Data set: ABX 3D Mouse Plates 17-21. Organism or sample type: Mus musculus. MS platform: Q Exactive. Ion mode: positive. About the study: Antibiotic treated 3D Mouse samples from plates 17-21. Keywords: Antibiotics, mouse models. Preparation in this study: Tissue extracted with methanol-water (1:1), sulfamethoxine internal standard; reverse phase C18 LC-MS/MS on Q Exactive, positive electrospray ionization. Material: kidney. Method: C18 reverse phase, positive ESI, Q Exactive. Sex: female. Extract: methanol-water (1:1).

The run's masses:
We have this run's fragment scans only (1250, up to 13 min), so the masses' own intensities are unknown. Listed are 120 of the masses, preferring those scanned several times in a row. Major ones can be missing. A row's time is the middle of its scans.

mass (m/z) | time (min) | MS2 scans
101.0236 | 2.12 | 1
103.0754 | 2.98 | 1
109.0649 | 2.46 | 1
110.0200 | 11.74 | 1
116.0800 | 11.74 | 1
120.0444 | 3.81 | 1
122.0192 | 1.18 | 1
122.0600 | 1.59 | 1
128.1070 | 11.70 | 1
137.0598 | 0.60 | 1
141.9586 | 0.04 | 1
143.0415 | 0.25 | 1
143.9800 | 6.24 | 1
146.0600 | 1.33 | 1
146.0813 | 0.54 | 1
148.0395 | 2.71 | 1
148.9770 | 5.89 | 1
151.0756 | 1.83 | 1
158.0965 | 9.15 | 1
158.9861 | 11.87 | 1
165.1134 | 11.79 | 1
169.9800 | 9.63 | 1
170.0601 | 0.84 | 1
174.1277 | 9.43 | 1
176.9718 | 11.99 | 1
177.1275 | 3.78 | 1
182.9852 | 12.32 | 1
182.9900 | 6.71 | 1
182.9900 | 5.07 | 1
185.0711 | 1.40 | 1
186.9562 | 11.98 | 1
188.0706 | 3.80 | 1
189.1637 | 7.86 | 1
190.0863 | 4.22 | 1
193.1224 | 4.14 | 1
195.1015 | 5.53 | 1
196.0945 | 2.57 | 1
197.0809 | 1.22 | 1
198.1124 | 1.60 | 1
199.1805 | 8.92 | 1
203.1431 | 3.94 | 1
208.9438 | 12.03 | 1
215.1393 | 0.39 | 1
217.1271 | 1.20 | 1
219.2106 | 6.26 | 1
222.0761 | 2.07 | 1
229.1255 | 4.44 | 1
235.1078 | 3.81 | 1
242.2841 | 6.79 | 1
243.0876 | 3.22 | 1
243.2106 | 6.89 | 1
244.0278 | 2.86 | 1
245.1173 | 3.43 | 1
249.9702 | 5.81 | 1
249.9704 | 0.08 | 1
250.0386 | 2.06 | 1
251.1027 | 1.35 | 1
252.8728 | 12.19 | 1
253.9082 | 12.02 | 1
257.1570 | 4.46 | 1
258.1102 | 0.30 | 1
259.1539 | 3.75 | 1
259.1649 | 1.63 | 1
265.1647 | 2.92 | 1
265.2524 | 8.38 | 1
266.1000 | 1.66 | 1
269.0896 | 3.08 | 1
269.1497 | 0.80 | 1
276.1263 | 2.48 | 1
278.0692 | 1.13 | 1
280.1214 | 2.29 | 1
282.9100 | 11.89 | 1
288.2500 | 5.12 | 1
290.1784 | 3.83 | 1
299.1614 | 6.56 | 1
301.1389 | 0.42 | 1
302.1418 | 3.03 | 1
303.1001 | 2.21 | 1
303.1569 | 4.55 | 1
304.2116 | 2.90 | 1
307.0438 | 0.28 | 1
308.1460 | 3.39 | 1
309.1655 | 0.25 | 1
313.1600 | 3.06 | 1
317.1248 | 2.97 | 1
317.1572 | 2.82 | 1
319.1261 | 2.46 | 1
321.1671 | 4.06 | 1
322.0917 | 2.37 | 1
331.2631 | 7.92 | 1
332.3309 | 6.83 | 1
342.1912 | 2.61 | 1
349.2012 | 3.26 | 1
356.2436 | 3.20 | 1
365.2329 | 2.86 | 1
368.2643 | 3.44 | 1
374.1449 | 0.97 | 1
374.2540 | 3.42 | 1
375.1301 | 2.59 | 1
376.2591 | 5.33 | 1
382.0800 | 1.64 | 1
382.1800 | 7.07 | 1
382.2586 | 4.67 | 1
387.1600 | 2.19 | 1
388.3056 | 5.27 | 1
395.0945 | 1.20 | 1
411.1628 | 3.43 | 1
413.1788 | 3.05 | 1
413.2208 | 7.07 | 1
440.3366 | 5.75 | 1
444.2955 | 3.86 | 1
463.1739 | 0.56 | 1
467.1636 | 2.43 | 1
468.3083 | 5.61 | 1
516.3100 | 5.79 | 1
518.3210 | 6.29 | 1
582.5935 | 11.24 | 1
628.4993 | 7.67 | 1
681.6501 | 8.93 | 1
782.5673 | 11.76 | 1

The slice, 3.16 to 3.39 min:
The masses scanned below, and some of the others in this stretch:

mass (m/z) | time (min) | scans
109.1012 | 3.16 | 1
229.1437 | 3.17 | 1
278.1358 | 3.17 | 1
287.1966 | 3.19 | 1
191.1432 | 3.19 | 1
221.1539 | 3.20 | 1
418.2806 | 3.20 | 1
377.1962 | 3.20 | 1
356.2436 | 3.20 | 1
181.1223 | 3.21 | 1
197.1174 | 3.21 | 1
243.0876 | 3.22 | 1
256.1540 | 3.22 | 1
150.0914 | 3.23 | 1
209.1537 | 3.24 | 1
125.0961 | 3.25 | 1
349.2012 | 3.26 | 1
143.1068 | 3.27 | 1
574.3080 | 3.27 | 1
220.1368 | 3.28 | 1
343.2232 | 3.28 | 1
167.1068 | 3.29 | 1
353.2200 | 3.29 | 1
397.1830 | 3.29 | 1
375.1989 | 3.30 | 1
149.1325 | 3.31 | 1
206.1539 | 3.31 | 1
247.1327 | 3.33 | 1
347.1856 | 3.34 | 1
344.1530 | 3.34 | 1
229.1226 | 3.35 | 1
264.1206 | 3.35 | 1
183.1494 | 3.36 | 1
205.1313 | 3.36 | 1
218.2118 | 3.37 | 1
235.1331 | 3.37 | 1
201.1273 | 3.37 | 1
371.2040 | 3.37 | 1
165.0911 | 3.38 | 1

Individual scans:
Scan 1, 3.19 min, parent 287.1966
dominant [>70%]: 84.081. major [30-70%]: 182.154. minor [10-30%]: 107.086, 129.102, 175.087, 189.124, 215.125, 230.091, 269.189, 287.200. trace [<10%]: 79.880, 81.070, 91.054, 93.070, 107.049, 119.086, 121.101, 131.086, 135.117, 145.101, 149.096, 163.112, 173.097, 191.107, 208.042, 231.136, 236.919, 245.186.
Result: C14H27N2O4+; most likely C14H26N2O4 as [M+H]+. No structure assigned. Likely class: Carboxylic acids and derivatives.
Structure candidates for C14H26N2O4 [M+H]+, most likely first: CCCCCC(=O)NCCCCC(NC(C)=O)C(=O)O (in silico) (0.22); other (0.78)
Peak assignments: m/z 81.070 C6H9+; m/z 84.081 C5H10N+; m/z 91.054 C7H7+; m/z 93.070 C7H9+ (loss of C7H18N2O4); m/z 107.049 C7H7O+; m/z 107.086 C8H11+ (loss of C6H16N2O4); m/z 119.086 C9H11+; m/z 121.101 C9H13+ (loss of C5H14N2O4); m/z 129.102 C6H13N2O+ (loss of C8H14O3); m/z 131.086 C10H11+; m/z 135.117 C10H15+ (loss of C4H12N2O4); m/z 145.101 C11H13+; m/z 149.096 C10H13O+; m/z 163.112 C11H15O+; m/z 173.097 C12H13O+; m/z 182.154 C11H20NO+ (loss of C3H7NO3); m/z 189.124 C8H17N2O3+ (loss of C6H10O); m/z 191.107 C12H15O2+; m/z 245.186 C12H25N2O3+ (loss of C2H2O)

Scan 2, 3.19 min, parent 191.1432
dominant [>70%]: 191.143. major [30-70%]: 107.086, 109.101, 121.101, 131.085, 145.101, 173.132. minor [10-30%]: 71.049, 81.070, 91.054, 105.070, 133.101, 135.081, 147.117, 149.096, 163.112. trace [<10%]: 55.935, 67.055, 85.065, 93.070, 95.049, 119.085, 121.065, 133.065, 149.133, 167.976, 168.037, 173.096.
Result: Composition C13H19O+; not identified further.
Peak assignments: m/z 67.055 C5H7+ (loss of C8H12O); m/z 71.049 C4H7O+ (loss of C9H12); m/z 81.070 C6H9+ (loss of C7H10O); m/z 85.065 C5H9O+ (loss of C8H10); m/z 91.054 C7H7+ (loss of C6H12O); m/z 93.070 C7H9+ (loss of C6H10O); m/z 95.049 C6H7O+ (loss of C7H12); m/z 105.070 C8H9+ (loss of C5H10O); m/z 107.086 C8H11+ (loss of C5H8O); m/z 109.101 C8H13+ (loss of C5H6O); m/z 119.085 C9H11+ (loss of C4H8O); m/z 121.065 C8H9O+ (loss of C5H10); m/z 121.101 C9H13+ (loss of C4H6O); m/z 131.085 C10H11+ (loss of C3H8O); m/z 133.065 C9H9O+ (loss of C4H10); m/z 133.101 C10H13+ (loss of C3H6O); m/z 135.081 C9H11O+ (loss of C4H8); m/z 145.101 C11H13+ (loss of C2H6O); m/z 147.117 C11H15+ (loss of C2H4O); m/z 149.096 C10H13O+ (loss of C3H6); m/z 149.133 C11H17+ (loss of C2H2O); m/z 163.112 C11H15O+ (loss of C2H4); m/z 173.132 C13H17+ (loss of H2O); m/z 191.143 C13H19O+ (precursor)

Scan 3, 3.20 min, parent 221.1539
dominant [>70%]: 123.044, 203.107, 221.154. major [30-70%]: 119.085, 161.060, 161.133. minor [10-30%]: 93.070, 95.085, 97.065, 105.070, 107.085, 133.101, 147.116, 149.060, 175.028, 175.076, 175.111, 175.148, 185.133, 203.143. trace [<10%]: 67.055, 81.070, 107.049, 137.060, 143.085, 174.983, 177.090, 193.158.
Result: Composition C14H21O2+; not identified further.
Peak assignments: m/z 67.055 C5H7+ (loss of C9H14O2); m/z 81.070 C6H9+ (loss of C8H12O2); m/z 93.070 C7H9+ (loss of C7H12O2); m/z 95.085 C7H11+ (loss of C7H10O2); m/z 97.065 C6H9O+ (loss of C8H12O); m/z 105.070 C8H9+ (loss of C6H12O2); m/z 107.049 C7H7O+ (loss of C7H14O); m/z 107.085 C8H11+ (loss of C6H10O2); m/z 119.085 C9H11+ (loss of C5H10O2); m/z 123.044 C7H7O2+ (loss of C7H14); m/z 133.101 C10H13+ (loss of C4H8O2); m/z 137.060 C8H9O2+ (loss of C6H12); m/z 143.085 C11H11+; m/z 147.116 C11H15+ (loss of C3H6O2); m/z 149.060 C9H9O2+ (loss of C5H12); m/z 161.133 C12H17+ (loss of C2H4O2); m/z 175.111 C12H15O+ (loss of C2H6O); m/z 175.148 C13H19+ (loss of CH2O2); m/z 177.090 C11H13O2+ (loss of C3H8); m/z 185.133 C14H17+ (loss of 2 H2O); m/z 193.158 C13H21O+ (loss of CO); m/z 203.143 C14H19O+ (loss of H2O); m/z 221.154 C14H21O2+ (precursor)

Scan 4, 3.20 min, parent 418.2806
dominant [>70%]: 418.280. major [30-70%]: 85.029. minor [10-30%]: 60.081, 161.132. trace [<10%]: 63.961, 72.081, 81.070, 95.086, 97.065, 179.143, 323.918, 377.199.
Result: Candidate ion formulas, none certain: C21H40NO7+ 0.65. Assuming C21H40NO7+: assigned product ions: 179.143 C12H19O+, 161.132 C12H17+, 97.065 C6H9O+, 95.086 C7H11+, 85.029 C4H5O2+, 81.070 C6H9+.

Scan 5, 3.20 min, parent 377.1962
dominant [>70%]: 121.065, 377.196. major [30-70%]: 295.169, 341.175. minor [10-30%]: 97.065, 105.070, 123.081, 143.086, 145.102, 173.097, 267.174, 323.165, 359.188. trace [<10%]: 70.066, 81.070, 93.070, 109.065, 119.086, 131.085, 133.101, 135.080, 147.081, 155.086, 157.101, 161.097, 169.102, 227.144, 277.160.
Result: C21H29O6+; most likely C21H28O6 as [M+H]+. No structure assigned. Likely class: Steroids and steroid derivatives.
Structure candidates for C21H28O6 [M+H]+, most likely first: CC12CCC(=O)C=C1CCC1C2C(O)CC2(C)C1CCC2(O)C(=O)C(=O)O (in silico) (0.06); CC12CC(C=O)C(=O)C=C1CCC1C2C(O)CC2(C)C1CCC2(O)C(=O)O (0.05); other (0.89)
Peak assignments: m/z 81.070 C6H9+; m/z 93.070 C7H9+; m/z 97.065 C6H9O+; m/z 105.070 C8H9+; m/z 109.065 C7H9O+; m/z 119.086 C9H11+; m/z 121.065 C8H9O+; m/z 123.081 C8H11O+; m/z 131.085 C10H11+; m/z 133.101 C10H13+; m/z 135.080 C9H11O+; m/z 143.086 C11H11+; m/z 145.102 C11H13+; m/z 147.081 C10H11O+; m/z 155.086 C12H11+; m/z 157.101 C12H13+; m/z 161.097 C11H13O+; m/z 173.097 C12H13O+; m/z 267.174 C19H23O+ (loss of C2H6O5); m/z 277.160 C20H21O+; m/z 295.169 C20H23O2+; m/z 323.165 C21H23O3+ (loss of 3 H2O); m/z 341.175 C21H25O4+ (loss of 2 H2O); m/z 377.196 C21H29O6+ (precursor)

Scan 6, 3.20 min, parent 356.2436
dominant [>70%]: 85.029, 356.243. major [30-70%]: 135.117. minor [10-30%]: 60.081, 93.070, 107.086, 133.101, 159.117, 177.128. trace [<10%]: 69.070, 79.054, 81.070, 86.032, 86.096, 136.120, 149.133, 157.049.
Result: [M+H]+ of CAR 12:2;O, C19H33NO5 (rule-based lipid annotation). Only the carbons, unsaturation and extra oxygens of the chain are known.
Peak assignments: m/z 60.081 C3H10N+; m/z 81.070 C6H9+; m/z 85.029 C4H5O2+; m/z 86.096 C5H12N+; m/z 93.070 C7H9+; m/z 107.086 C8H11+; m/z 133.101 C10H13+; m/z 135.117 C10H15+; m/z 149.133 C11H17+; m/z 159.117 C12H15+; m/z 177.128 C12H17O+ (loss of C7H17NO4); m/z 356.243 C19H34NO5+ (precursor)

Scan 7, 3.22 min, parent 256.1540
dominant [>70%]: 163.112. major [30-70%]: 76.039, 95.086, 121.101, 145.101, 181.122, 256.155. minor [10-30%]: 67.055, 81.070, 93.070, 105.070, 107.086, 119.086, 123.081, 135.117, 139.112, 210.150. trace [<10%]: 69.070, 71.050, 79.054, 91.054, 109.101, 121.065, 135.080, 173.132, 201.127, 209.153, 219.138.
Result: Composition C13H22NO4+; not identified further. Likely class: Carboxylic acids and derivatives.
Peak assignments: m/z 67.055 C5H7+ (loss of C8H15NO4); m/z 69.070 C5H9+ (loss of C8H13NO4); m/z 71.050 C4H7O+ (loss of C9H15NO3); m/z 76.039 C2H6NO2+ (loss of C11H16O2); m/z 79.054 C6H7+ (loss of C7H15NO4); m/z 81.070 C6H9+ (loss of C7H13NO4); m/z 91.054 C7H7+ (loss of C6H15NO4); m/z 93.070 C7H9+ (loss of C6H13NO4); m/z 95.086 C7H11+ (loss of C6H11NO4); m/z 105.070 C8H9+ (loss of C5H13NO4); m/z 107.086 C8H11+ (loss of C5H11NO4); m/z 109.101 C8H13+ (loss of C5H9NO4); m/z 119.086 C9H11+ (loss of C4H11NO4); m/z 121.065 C8H9O+ (loss of C5H13NO3); m/z 121.101 C9H13+ (loss of C4H9NO4); m/z 123.081 C8H11O+ (loss of C5H11NO3); m/z 135.080 C9H11O+ (loss of C4H11NO3); m/z 135.117 C10H15+ (loss of C3H7NO4); m/z 139.112 C9H15O+ (loss of C4H7NO3); m/z 145.101 C11H13+; m/z 163.112 C11H15O+ (loss of C2H7NO3); m/z 181.122 C11H17O2+ (loss of C2H5NO2); m/z 210.150 C12H20NO2+ (loss of CH2O2); m/z 256.155 C13H22NO4+ (precursor)

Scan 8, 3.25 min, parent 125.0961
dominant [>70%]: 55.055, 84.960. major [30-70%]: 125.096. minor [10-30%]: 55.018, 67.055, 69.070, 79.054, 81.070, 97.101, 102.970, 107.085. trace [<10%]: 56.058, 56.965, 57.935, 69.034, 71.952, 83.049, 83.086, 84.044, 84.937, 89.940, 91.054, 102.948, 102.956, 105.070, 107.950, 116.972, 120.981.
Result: C8H13O+; most likely C8H12O as [M+H]+. No structure assigned.
Peak assignments: m/z 55.018 C3H3O+ (loss of C5H10); m/z 55.055 C4H7+ (loss of C4H6O); m/z 67.055 C5H7+ (loss of C3H6O); m/z 69.034 C4H5O+ (loss of C4H8); m/z 69.070 C5H9+ (loss of C3H4O); m/z 79.054 C6H7+ (loss of C2H6O); m/z 81.070 C6H9+ (loss of C2H4O); m/z 83.049 C5H7O+ (loss of C3H6); m/z 83.086 C6H11+ (loss of C2H2O); m/z 97.101 C7H13+ (loss of CO); m/z 107.085 C8H11+ (loss of H2O); m/z 125.096 C8H13O+ (precursor)

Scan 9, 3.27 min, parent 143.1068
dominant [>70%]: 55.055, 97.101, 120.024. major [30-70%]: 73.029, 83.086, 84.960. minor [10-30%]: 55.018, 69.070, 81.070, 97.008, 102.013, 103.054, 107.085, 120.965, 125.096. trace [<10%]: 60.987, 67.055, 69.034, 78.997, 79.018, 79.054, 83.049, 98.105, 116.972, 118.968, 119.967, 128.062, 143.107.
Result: C8H15O2+; most likely C8H14O2 as [M+H]+. No structure assigned.
Structure candidates for C8H14O2 [M+H]+, most likely first: CCCC1CCCC(=O)O1 (0.11); gamma-Octanolactone, CCCCC1CCC(=O)O1 (0.08); 4,7-dimethyloxepan-2-one, CC1CCC(C)OC(=O)C1 (0.03); other (0.78)
Peak assignments: m/z 55.018 C3H3O+ (loss of C5H12O); m/z 55.055 C4H7+ (loss of C4H8O2); m/z 67.055 C5H7+ (loss of C3H8O2); m/z 69.034 C4H5O+ (loss of C4H10O); m/z 69.070 C5H9+ (loss of C3H6O2); m/z 73.029 C3H5O2+ (loss of C5H10); m/z 79.054 C6H7+; m/z 81.070 C6H9+ (loss of C2H6O2); m/z 83.086 C6H11+ (loss of C2H4O2); m/z 97.101 C7H13+ (loss of CH2O2); m/z 107.085 C8H11+ (loss of 2 H2O); m/z 125.096 C8H13O+ (loss of H2O); m/z 143.107 C8H15O2+ (precursor)

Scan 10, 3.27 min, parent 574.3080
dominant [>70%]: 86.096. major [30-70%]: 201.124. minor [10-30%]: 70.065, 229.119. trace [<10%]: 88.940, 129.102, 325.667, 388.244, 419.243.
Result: Low-mass fragments fit 129.102 C6H13N2O+, 86.096 C5H12N+, 70.065 C4H8N+. Commonly read as 86.096 (leucine or isoleucine immonium), though other structures fit. Candidate ion formulas, none certain: C25H44N5O10+ 0.22.

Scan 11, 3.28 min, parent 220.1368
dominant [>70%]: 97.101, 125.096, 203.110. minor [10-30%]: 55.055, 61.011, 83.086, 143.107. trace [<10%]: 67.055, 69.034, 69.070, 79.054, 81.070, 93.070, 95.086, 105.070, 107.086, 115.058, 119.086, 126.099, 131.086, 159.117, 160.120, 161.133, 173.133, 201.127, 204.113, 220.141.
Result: Composition C10H22NO2S+; not identified further. Likely class: Lactones.
Peak assignments: m/z 55.055 C4H7+ (loss of C6H15NO2S); m/z 61.011 C2H5S+ (loss of C8H17NO2); m/z 67.055 C5H7+; m/z 69.034 C4H5O+; m/z 81.070 C6H9+; m/z 83.086 C6H11+ (loss of C4H11NO2S); m/z 95.086 C7H11+; m/z 97.101 C7H13+ (loss of C3H9NO2S); m/z 105.070 C8H9+; m/z 107.086 C8H11+; m/z 115.058 C6H11S+ (loss of C4H11NO2); m/z 125.096 C8H13O+; m/z 143.107 C8H15O2+ (loss of C2H7NS); m/z 203.110 C10H19O2S+ (loss of NH3)

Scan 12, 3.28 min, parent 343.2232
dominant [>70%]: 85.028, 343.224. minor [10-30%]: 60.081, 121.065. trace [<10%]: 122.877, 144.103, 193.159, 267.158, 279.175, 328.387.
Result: Ion formula probably C17H31N2O5+.
Peak assignments: m/z 60.081 C3H10N+; m/z 85.028 C4H5O2+; m/z 121.065 C8H9O+; m/z 144.103 C7H14NO2+ (loss of C10H17NO3); m/z 193.159 C13H21O+ (loss of C4H10N2O4); m/z 343.224 C17H31N2O5+ (precursor)

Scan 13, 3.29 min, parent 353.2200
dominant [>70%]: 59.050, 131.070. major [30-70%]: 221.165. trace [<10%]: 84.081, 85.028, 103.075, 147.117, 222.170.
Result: Low-mass fragments fit 147.117 C11H15+, 131.070 C6H11O3+, 85.028 C4H5O2+, 84.081 C5H10N+, 59.050 C3H7O+.

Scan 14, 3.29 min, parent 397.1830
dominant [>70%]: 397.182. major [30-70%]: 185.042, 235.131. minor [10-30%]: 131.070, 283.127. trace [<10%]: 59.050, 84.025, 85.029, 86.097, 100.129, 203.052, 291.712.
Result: Mass differences fit C6H10O5 to 235.131. Low-mass fragments fit 86.097 C5H12N+, 85.029 C4H5O2+, 59.050 C3H7O+.

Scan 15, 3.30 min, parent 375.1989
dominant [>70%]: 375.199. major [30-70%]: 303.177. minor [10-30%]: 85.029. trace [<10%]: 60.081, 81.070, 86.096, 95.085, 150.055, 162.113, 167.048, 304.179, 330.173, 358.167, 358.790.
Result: Low-mass fragments fit 95.085 C7H11+, 85.029 C4H5O2+. Commonly read as 85.029 (the acylcarnitine marker), though other structures fit.

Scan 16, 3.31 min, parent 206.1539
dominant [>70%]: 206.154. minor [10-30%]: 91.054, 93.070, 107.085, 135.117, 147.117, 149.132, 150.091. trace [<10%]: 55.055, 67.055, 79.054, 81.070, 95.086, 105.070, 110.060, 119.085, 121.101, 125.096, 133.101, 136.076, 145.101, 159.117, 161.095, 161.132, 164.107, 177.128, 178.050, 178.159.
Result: Composition C13H20NO+; not identified further.
Peak assignments: m/z 55.055 C4H7+ (loss of C9H13NO); m/z 67.055 C5H7+ (loss of C8H13NO); m/z 79.054 C6H7+ (loss of C7H13NO); m/z 81.070 C6H9+ (loss of C7H11NO); m/z 91.054 C7H7+ (loss of C6H13NO); m/z 93.070 C7H9+ (loss of C6H11NO); m/z 95.086 C7H11+ (loss of C6H9NO); m/z 105.070 C8H9+ (loss of C5H11NO); m/z 107.085 C8H11+ (loss of C5H9NO); m/z 110.060 C6H8NO+ (loss of C7H12); m/z 119.085 C9H11+ (loss of C4H9NO); m/z 121.101 C9H13+ (loss of C4H7NO); m/z 125.096 C8H13O+ (loss of C5H7N); m/z 133.101 C10H13+ (loss of C3H7NO); m/z 135.117 C10H15+ (loss of C3H5NO); m/z 136.076 C8H10NO+ (loss of C5H10); m/z 145.101 C11H13+ (loss of C2H7NO); m/z 147.117 C11H15+ (loss of C2H5NO); m/z 149.132 C11H17+ (loss of C2H3NO); m/z 150.091 C9H12NO+ (loss of C4H8); m/z 159.117 C12H15+ (loss of CH5NO); m/z 161.095 C11H13O+ (loss of C2H7N); m/z 161.132 C12H17+ (loss of CH3NO); m/z 164.107 C10H14NO+ (loss of C3H6); m/z 177.128 C12H17O+ (loss of CH3N); m/z 178.159 C12H20N+ (loss of CO); m/z 206.154 C13H20NO+ (precursor)

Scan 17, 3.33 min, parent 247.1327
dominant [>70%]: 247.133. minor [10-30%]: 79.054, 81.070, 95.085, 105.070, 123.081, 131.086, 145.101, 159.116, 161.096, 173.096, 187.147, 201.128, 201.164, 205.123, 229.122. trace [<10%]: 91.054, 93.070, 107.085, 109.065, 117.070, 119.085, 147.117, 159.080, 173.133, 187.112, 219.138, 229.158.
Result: Composition C15H19O3+; not identified further.
Peak assignments: m/z 79.054 C6H7+ (loss of C9H12O3); m/z 81.070 C6H9+ (loss of C9H10O3); m/z 91.054 C7H7+ (loss of C8H12O3); m/z 93.070 C7H9+ (loss of C8H10O3); m/z 95.085 C7H11+ (loss of C8H8O3); m/z 105.070 C8H9+ (loss of C7H10O3); m/z 107.085 C8H11+ (loss of C7H8O3); m/z 109.065 C7H9O+ (loss of C8H10O2); m/z 117.070 C9H9+ (loss of C6H10O3); m/z 119.085 C9H11+ (loss of C6H8O3); m/z 123.081 C8H11O+ (loss of C7H8O2); m/z 131.086 C10H11+ (loss of C5H8O3); m/z 145.101 C11H13+ (loss of C4H6O3); m/z 147.117 C11H15+ (loss of C4H4O3); m/z 159.080 C11H11O+ (loss of C4H8O2); m/z 159.116 C12H15+ (loss of C3H4O3); m/z 161.096 C11H13O+ (loss of C4H6O2); m/z 173.096 C12H13O+ (loss of C3H6O2); m/z 173.133 C13H17+ (loss of C2H2O3); m/z 187.112 C13H15O+ (loss of C2H4O2); m/z 201.128 C14H17O+ (loss of CH2O2); m/z 205.123 C13H17O2+ (loss of C2H2O); m/z 219.138 C14H19O2+ (loss of CO); m/z 229.122 C15H17O2+ (loss of H2O); m/z 247.133 C15H19O3+ (precursor)

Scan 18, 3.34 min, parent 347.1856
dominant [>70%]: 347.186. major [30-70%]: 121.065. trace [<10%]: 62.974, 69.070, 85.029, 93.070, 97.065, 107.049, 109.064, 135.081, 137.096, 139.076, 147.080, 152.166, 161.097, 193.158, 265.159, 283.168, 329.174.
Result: Composition C20H27O5+; not identified further.
Peak assignments: m/z 85.029 C4H5O2+; m/z 93.070 C7H9+; m/z 97.065 C6H9O+; m/z 107.049 C7H7O+; m/z 109.064 C7H9O+; m/z 121.065 C8H9O+; m/z 135.081 C9H11O+; m/z 137.096 C9H13O+; m/z 139.076 C8H11O2+; m/z 147.080 C10H11O+; m/z 193.158 C13H21O+ (loss of C7H6O4); m/z 265.159 C19H21O+; m/z 283.168 C19H23O2+ (loss of CH2O2 + H2O); m/z 329.174 C20H25O4+ (loss of H2O); m/z 347.186 C20H27O5+ (precursor)

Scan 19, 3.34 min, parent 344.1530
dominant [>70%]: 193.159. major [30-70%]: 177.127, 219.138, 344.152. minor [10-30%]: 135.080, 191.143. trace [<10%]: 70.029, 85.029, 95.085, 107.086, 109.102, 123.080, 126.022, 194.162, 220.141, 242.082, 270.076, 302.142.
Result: Ion formula probably C16H26NO5S+.
Peak assignments: m/z 70.029 C3H4NO+; m/z 95.085 C7H11+; m/z 126.022 C2H8NO3S+; m/z 135.080 C9H11O+; m/z 177.127 C12H17O+ (loss of C4H9NO4S); m/z 191.143 C13H19O+ (loss of C3H7NO4S); m/z 193.159 C13H21O+ (loss of C3H5NO4S); m/z 219.138 C14H19O2+ (loss of C2H7NO3S); m/z 302.142 C14H24NO4S+ (loss of C2H2O); m/z 344.152 C16H26NO5S+ (precursor)

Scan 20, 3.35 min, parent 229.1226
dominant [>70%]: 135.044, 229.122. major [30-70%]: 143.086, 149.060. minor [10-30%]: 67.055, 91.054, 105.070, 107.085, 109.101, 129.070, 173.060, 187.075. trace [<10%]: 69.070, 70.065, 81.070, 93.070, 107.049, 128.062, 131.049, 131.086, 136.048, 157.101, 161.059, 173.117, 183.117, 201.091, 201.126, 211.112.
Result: Composition C15H17O2+; not identified further.
Peak assignments: m/z 67.055 C5H7+ (loss of C10H10O2); m/z 69.070 C5H9+ (loss of C10H8O2); m/z 81.070 C6H9+ (loss of C9H8O2); m/z 91.054 C7H7+ (loss of C8H10O2); m/z 93.070 C7H9+ (loss of C8H8O2); m/z 105.070 C8H9+ (loss of C7H8O2); m/z 107.049 C7H7O+ (loss of C8H10O); m/z 107.085 C8H11+ (loss of C7H6O2); m/z 109.101 C8H13+ (loss of C7H4O2); m/z 129.070 C10H9+ (loss of C5H8O2); m/z 131.049 C9H7O+ (loss of C6H10O); m/z 131.086 C10H11+ (loss of C5H6O2); m/z 135.044 C8H7O2+ (loss of C7H10); m/z 143.086 C11H11+ (loss of C4H6O2); m/z 149.060 C9H9O2+ (loss of C6H8); m/z 157.101 C12H13+ (loss of C3H4O2); m/z 173.060 C11H9O2+ (loss of C4H8); m/z 187.075 C12H11O2+ (loss of C3H6); m/z 201.091 C13H13O2+ (loss of C2H4); m/z 211.112 C15H15O+ (loss of H2O); m/z 229.122 C15H17O2+ (precursor)

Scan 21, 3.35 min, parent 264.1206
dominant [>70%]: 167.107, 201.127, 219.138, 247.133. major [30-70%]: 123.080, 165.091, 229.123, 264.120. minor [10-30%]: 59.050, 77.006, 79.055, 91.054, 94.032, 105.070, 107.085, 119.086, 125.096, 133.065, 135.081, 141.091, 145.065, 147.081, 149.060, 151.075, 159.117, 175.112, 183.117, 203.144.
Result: Low-mass fragments fit 141.091 C8H13O2+, 135.081 C9H11O+, 125.096 C8H13O+, 123.080 C8H11O+, 119.086 C9H11+, 107.085 C8H11+, 105.070 C8H9+, 91.054 C7H7+, 79.055 C6H7+, 59.050 C3H7O+.

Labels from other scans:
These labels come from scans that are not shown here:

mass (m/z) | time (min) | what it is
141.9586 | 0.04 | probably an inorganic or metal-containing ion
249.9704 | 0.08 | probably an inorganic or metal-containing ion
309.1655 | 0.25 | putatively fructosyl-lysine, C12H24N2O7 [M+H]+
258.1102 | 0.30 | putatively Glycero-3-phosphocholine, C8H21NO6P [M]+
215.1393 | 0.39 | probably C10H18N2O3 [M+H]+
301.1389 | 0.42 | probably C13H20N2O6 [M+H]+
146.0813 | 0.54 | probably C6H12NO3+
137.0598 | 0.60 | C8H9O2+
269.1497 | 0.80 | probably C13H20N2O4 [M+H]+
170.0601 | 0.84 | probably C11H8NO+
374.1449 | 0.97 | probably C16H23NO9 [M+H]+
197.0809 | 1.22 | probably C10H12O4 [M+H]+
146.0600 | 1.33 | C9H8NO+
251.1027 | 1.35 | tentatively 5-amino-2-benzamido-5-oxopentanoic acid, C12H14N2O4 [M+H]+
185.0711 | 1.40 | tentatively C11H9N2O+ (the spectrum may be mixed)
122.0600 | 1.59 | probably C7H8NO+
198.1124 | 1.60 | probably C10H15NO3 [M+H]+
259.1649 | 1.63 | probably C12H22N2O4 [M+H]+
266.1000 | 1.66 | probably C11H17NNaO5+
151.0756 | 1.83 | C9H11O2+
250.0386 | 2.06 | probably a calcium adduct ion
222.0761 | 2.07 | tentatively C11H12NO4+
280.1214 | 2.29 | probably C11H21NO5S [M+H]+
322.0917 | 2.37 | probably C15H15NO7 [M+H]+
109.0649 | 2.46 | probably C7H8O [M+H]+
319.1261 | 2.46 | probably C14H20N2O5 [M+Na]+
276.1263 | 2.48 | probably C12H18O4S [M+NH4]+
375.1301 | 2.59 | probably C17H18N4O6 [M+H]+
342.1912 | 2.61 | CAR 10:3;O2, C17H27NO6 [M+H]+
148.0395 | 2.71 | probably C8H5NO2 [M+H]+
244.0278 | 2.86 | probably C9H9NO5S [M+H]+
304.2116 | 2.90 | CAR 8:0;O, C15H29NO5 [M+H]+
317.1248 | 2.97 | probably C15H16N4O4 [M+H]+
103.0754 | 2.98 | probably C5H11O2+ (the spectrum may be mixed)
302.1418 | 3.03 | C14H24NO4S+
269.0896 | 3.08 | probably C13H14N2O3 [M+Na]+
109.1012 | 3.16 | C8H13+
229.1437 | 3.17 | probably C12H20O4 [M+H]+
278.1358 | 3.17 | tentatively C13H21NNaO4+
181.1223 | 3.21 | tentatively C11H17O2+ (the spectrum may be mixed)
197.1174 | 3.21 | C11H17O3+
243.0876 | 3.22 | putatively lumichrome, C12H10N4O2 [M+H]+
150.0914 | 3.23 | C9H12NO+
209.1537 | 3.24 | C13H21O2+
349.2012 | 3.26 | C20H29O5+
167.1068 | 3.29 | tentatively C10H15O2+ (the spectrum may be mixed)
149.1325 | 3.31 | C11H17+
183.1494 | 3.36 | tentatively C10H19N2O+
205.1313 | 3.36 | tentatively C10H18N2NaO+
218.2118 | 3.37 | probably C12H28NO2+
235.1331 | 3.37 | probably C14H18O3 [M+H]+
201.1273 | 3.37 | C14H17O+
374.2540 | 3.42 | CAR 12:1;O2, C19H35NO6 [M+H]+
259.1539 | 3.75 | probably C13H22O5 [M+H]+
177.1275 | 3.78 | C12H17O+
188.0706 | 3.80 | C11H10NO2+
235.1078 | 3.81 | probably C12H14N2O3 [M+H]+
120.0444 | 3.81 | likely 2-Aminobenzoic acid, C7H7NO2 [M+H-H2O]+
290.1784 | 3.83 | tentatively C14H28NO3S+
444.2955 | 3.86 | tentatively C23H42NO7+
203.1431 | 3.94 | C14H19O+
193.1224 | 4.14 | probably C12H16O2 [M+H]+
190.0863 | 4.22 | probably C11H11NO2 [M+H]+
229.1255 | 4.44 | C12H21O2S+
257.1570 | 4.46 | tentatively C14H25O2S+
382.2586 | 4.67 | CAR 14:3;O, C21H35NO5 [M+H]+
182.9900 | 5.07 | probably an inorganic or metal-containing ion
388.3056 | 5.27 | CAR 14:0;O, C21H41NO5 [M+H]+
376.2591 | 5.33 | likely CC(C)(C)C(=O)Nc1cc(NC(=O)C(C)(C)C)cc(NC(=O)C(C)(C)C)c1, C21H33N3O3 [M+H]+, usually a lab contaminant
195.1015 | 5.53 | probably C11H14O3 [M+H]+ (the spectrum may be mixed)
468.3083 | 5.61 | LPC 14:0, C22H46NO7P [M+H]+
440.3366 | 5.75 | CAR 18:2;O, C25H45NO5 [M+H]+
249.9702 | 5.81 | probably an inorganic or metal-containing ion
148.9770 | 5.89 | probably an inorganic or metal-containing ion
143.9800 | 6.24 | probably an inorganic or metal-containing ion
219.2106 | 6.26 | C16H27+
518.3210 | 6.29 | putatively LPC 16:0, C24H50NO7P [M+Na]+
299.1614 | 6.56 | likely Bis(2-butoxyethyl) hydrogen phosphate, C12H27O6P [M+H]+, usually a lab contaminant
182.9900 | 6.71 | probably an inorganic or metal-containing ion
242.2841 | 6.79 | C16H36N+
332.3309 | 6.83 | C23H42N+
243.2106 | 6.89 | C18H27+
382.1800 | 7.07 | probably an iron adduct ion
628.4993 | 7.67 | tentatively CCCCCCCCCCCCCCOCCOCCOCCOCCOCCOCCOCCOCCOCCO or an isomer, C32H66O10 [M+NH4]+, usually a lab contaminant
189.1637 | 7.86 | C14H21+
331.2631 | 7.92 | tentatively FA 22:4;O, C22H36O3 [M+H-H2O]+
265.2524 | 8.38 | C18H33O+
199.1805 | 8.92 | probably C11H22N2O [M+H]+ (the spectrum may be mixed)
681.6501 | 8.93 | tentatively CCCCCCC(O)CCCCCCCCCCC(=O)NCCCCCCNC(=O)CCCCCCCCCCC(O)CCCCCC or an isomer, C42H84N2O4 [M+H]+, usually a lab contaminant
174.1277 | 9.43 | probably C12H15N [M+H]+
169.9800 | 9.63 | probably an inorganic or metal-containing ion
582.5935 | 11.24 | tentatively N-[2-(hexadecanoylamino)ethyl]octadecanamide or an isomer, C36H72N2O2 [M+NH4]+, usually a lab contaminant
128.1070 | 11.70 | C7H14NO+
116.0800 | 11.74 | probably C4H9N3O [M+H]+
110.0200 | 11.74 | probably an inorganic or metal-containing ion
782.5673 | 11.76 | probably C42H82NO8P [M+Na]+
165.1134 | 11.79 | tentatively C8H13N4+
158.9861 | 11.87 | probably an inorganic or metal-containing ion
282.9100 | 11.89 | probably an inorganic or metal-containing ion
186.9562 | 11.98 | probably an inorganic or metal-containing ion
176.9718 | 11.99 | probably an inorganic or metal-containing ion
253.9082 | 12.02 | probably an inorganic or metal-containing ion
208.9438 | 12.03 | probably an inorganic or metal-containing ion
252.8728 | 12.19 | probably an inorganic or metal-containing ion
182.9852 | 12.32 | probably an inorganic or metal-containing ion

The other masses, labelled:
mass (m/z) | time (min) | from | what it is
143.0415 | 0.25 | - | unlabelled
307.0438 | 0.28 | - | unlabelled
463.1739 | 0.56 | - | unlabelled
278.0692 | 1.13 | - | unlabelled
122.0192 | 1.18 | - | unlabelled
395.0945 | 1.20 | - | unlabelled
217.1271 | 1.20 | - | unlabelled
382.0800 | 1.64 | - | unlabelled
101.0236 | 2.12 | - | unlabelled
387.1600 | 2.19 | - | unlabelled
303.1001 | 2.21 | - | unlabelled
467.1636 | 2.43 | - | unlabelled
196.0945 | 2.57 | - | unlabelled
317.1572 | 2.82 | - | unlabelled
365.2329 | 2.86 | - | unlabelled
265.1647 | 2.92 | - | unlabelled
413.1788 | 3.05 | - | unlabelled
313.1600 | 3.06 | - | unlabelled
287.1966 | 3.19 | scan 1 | probably C14H26N2O4 [M+H]+
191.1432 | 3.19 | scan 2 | C13H19O+
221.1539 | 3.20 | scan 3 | C14H21O2+
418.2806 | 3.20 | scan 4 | unlabelled
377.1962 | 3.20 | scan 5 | probably C21H28O6 [M+H]+
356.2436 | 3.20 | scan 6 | CAR 12:2;O, C19H33NO5 [M+H]+
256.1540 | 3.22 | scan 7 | C13H22NO4+
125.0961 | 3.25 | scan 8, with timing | probably [M+H-H2O]+ of the molecule that gives 143.1068 (C8H14O2)
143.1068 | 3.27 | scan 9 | probably C8H14O2 [M+H]+
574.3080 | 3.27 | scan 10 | unlabelled
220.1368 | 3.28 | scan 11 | C10H22NO2S+
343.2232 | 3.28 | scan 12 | tentatively C17H31N2O5+
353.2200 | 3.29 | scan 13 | unlabelled
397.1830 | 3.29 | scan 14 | unlabelled
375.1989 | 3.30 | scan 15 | unlabelled
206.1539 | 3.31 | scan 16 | C13H20NO+
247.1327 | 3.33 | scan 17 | C15H19O3+
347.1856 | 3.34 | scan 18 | C20H27O5+
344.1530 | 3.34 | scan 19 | tentatively C16H26NO5S+
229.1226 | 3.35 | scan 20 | C15H17O2+
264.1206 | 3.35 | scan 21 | unlabelled
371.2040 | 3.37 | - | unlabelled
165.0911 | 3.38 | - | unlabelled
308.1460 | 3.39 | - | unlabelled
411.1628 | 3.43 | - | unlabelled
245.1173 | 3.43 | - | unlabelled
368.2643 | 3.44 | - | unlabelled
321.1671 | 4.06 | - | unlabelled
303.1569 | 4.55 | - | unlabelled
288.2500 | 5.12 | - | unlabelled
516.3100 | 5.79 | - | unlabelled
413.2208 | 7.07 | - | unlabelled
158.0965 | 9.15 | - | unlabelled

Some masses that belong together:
- At 3.27 min, 2 masses probably come from one molecule, C8H14O2: 143.1068 [M+H]+ and 125.0961 [M+H-H2O]+.